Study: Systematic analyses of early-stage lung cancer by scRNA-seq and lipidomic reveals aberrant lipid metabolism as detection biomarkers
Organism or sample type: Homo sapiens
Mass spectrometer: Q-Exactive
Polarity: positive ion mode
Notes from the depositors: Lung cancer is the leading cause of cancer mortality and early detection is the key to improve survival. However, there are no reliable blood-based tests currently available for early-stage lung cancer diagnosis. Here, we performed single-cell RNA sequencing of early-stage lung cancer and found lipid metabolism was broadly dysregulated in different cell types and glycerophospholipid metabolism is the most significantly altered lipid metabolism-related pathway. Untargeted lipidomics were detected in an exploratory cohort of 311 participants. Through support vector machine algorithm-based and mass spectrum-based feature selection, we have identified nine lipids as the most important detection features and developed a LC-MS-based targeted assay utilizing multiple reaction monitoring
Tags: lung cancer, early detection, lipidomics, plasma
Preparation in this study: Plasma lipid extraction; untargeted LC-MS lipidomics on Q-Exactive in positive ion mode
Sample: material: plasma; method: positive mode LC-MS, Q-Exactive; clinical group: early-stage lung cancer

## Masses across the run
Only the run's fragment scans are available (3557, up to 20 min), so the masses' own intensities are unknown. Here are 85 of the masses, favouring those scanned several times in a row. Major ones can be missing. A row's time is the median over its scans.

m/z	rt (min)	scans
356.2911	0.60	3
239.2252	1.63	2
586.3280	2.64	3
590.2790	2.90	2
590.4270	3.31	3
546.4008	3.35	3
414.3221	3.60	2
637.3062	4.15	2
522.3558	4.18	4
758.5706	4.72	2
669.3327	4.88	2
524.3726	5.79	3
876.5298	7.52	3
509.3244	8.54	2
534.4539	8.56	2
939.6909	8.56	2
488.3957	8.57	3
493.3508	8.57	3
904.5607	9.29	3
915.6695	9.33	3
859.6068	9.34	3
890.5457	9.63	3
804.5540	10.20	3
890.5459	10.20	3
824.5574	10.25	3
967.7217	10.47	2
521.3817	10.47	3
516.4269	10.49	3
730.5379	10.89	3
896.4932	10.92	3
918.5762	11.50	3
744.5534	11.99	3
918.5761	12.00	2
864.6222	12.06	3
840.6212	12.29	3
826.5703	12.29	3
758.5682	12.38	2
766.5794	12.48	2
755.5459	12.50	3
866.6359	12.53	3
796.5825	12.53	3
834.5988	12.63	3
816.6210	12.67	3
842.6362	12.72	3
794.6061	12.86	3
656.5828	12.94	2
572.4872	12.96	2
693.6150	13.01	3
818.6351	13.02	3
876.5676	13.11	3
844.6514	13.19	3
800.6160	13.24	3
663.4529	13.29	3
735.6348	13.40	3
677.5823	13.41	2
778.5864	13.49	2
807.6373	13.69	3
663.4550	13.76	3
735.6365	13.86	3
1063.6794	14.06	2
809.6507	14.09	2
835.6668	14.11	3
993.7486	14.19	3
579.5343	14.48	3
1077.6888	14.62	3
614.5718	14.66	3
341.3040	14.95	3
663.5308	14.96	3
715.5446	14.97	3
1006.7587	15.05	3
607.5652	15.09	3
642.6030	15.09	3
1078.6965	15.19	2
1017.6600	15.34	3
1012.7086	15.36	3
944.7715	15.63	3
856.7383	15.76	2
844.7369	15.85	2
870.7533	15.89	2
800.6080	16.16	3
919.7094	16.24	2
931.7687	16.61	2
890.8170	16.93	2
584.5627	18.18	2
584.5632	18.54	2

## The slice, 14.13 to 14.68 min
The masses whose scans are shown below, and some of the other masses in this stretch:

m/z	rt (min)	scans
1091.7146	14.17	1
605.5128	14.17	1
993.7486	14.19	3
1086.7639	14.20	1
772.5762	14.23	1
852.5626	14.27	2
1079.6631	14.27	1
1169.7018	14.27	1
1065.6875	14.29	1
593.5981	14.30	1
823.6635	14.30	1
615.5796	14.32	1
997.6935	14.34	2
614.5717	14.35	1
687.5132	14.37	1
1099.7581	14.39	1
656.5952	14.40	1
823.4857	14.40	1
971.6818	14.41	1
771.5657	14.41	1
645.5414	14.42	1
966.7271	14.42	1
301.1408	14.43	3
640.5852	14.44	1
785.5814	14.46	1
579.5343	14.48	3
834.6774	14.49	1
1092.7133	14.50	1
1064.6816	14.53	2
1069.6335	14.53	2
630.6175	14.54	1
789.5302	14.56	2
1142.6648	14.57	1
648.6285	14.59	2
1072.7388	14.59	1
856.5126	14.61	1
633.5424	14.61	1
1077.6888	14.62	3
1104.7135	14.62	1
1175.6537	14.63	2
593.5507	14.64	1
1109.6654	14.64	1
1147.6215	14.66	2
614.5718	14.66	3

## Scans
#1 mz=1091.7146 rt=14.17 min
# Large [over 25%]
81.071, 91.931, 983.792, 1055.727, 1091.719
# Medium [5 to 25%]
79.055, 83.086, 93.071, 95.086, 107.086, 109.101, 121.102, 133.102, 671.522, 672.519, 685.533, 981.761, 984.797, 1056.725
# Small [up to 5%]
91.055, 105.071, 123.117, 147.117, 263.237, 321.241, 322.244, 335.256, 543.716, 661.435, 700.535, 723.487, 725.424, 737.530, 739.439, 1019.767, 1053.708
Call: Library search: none. No formula scored well. Low-mass fragments fit 109.101 C8H13+, 95.086 C7H11+, 93.071 C7H9+, 83.086 C6H11+, 81.071 C6H9+.

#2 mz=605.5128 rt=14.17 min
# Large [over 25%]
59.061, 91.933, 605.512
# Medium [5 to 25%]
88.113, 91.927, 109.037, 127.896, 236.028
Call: Best ion formula, uncertain: C36H70NaO5+. Another ion of the same compound would help confirm this.

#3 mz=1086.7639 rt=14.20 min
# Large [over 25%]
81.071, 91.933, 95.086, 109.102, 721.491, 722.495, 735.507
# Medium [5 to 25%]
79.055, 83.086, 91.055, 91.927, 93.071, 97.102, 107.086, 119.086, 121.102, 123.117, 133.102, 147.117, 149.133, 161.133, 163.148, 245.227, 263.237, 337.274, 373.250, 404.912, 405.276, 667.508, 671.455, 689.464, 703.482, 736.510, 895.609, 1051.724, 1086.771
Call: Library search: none. No formula scored well. Low-mass fragments fit 109.102 C8H13+, 97.102 C7H13+, 95.086 C7H11+, 83.086 C6H11+, 81.071 C6H9+.

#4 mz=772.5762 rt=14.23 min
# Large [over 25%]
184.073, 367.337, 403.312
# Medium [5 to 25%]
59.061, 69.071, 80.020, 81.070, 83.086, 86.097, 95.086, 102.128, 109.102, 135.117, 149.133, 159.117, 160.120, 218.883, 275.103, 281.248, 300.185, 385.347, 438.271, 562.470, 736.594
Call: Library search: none. No formula scored well. Low-mass fragments fit 109.102 C8H13+, 95.086 C7H11+, 83.086 C6H11+, 81.070 C6H9+, 59.061 C2H7N2+.

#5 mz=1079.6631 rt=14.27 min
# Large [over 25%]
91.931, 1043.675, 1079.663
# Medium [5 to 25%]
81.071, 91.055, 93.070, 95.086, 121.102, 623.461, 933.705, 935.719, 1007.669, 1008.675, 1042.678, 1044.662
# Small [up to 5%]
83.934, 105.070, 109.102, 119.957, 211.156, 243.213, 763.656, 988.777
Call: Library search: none. No formula scored well. Low-mass fragments fit 121.102 C9H13+, 95.086 C7H11+, 93.070 C7H9+, 91.055 C7H7+, 81.071 C6H9+. Often a marker: 91.055 (benzyl or tropylium); isomers are possible.

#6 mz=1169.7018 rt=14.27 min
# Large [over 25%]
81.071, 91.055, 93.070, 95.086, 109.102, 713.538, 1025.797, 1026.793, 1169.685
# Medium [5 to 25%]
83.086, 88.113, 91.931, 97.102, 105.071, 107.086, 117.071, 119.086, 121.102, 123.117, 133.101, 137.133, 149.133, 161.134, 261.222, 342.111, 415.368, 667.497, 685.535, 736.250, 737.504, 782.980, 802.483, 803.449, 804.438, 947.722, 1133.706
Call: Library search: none. No formula scored well. Low-mass fragments fit 109.102 C8H13+, 95.086 C7H11+, 93.070 C7H9+, 91.055 C7H7+, 81.071 C6H9+. Often a marker: 91.055 (benzyl or tropylium); isomers are possible.

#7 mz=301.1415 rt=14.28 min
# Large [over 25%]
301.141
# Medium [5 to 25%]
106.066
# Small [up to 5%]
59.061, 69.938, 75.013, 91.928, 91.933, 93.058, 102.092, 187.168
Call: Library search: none. No formula scored well. Low-mass fragments fit 106.066 C7H8N+, 59.061 C2H7N2+.

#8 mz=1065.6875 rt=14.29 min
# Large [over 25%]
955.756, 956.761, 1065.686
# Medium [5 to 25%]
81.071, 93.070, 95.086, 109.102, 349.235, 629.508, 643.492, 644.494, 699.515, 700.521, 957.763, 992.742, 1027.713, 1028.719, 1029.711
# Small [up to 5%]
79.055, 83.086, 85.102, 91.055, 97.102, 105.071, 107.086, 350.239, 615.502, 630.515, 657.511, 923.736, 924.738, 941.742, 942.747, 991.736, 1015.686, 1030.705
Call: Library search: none. No formula scored well. Precursor loses HCl to 1029.711. Low-mass fragments fit 109.102 C8H13+, 95.086 C7H11+, 93.070 C7H9+, 81.071 C6H9+, 79.055 C6H7+.

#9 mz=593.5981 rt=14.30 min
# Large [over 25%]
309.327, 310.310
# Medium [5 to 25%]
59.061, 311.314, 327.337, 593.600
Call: Likely CCCCCCCCCCCCCCCCCC(=O)NCCNC(=O)CCCCCCCCCCCCCCCCC or a close isomer (C38H76N2O2, [M+H]+).

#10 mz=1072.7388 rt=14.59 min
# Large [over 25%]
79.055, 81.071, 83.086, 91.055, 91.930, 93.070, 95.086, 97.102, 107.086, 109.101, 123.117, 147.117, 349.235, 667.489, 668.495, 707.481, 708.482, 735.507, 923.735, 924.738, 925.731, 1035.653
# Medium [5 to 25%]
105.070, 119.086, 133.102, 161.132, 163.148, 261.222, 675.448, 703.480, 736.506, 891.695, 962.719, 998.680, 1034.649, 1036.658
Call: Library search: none. No formula scored well. Low-mass fragments fit 109.101 C8H13+, 95.086 C7H11+, 93.070 C7H9+, 83.086 C6H11+, 81.071 C6H9+.

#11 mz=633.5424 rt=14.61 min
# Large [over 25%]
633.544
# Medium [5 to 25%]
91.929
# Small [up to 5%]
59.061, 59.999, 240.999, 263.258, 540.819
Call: Composition C38H74NaO5+; not identified further. Another ion of the same compound would help confirm this.

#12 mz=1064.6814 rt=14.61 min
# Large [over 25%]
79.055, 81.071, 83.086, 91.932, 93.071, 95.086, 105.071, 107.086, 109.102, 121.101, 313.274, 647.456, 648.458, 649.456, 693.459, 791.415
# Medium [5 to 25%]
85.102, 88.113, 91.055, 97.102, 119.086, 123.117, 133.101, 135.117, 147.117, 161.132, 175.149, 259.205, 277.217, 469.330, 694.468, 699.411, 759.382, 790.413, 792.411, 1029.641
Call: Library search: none. No formula scored well. Low-mass fragments fit 107.086 C8H11+, 95.086 C7H11+, 93.071 C7H9+, 83.086 C6H11+, 81.071 C6H9+.

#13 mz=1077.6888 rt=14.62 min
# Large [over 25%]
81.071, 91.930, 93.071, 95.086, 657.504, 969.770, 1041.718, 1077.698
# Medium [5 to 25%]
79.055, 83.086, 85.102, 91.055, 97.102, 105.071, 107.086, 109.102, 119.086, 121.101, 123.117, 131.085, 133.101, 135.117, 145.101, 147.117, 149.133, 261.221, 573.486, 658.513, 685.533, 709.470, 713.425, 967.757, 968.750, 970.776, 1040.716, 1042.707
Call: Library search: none. No formula scored well. Precursor loses HCl to 1041.718. Low-mass fragments fit 109.102 C8H13+, 95.086 C7H11+, 93.071 C7H9+, 81.071 C6H9+, 79.055 C6H7+.

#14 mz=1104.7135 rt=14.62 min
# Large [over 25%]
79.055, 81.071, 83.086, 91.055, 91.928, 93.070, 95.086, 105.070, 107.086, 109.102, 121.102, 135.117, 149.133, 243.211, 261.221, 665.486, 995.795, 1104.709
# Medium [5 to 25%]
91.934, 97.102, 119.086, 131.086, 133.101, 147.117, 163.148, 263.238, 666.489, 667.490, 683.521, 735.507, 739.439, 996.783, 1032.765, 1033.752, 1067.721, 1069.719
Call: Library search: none. No formula scored well. Low-mass fragments fit 107.086 C8H11+, 95.086 C7H11+, 93.070 C7H9+, 81.071 C6H9+, 79.055 C6H7+.

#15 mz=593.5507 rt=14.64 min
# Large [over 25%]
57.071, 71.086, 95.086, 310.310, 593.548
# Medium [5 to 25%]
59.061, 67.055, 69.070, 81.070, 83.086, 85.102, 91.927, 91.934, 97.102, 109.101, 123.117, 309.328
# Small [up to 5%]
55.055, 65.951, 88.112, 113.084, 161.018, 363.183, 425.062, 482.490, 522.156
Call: Best ion formula, uncertain: C38H73O4+.

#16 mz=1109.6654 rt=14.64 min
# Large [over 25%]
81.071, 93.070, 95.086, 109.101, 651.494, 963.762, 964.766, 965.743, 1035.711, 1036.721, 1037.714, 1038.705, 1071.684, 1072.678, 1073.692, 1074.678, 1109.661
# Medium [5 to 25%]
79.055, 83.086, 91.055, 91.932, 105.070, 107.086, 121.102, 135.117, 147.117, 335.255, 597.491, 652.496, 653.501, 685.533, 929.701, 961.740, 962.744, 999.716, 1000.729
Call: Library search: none. No formula scored well. Precursor loses HCl to 1073.692. Low-mass fragments fit 109.101 C8H13+, 95.086 C7H11+, 93.070 C7H9+, 81.071 C6H9+, 79.055 C6H7+.

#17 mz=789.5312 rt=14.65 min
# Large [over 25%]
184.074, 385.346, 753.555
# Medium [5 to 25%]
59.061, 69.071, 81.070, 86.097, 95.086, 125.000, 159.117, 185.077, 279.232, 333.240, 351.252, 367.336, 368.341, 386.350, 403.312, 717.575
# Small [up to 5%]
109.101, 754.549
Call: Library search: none. No formula scored well. Precursor loses HCl to 753.555. Low-mass fragments fit 159.117 C12H15+, 95.086 C7H11+, 86.097 C5H12N+, 81.070 C6H9+, 59.061 C2H7N2+.

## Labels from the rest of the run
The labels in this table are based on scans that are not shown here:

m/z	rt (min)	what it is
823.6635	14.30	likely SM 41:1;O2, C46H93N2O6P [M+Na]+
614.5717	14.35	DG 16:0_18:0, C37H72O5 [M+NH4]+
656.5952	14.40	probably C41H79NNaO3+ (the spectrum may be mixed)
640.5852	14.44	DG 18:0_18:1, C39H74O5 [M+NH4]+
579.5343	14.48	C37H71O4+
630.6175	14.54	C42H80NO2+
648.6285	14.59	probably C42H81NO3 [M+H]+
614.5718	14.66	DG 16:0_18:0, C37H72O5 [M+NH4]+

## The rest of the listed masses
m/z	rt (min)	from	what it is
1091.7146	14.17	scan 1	no label
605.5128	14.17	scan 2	tentatively C36H70NaO5+
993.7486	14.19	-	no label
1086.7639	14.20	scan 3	no label
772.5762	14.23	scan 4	no label
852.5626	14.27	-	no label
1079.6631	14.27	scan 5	no label
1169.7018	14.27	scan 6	no label
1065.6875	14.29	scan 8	no label
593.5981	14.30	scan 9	likely CCCCCCCCCCCCCCCCCC(=O)NCCNC(=O)CCCCCCCCCCCCCCCCC or an isomer, C38H76N2O2 [M+H]+, usually a lab contaminant
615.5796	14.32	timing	probably [M+Na]+ of the molecule that gives 593.5981 (C38H76N2O2), usually a lab contaminant
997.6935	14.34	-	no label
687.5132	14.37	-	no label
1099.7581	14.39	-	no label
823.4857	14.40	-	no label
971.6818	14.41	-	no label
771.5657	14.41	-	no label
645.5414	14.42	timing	probably [M+Na]+ of the molecule that gives 640.5852 (DG 18:0_18:1)
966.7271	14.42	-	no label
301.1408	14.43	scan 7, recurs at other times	no label (perhaps background, or a peak's tail)
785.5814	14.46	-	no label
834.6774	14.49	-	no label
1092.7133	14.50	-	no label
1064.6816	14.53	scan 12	no label
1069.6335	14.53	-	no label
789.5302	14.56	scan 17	no label
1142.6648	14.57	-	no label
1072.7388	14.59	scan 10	no label
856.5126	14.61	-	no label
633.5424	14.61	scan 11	probably C38H74NaO5+
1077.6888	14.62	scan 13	no label
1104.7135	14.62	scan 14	no label
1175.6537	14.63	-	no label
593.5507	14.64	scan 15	tentatively C38H73O4+
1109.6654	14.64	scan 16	no label
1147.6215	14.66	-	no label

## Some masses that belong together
- At 14.30 min, 2 masses probably come from one molecule, likely CCCCCCCCCCCCCCCCCC(=O)NCCNC(=O)CCCCCCCCCCCCCCCCC or an isomer (C38H76N2O2), usually a lab contaminant: 593.5981 [M+H]+ and 615.5796 [M+Na]+.
- At 14.44 min, 2 masses probably come from one molecule, DG 18:0_18:1 (C39H74O5): 640.5852 [M+NH4]+ and 645.5414 [M+Na]+.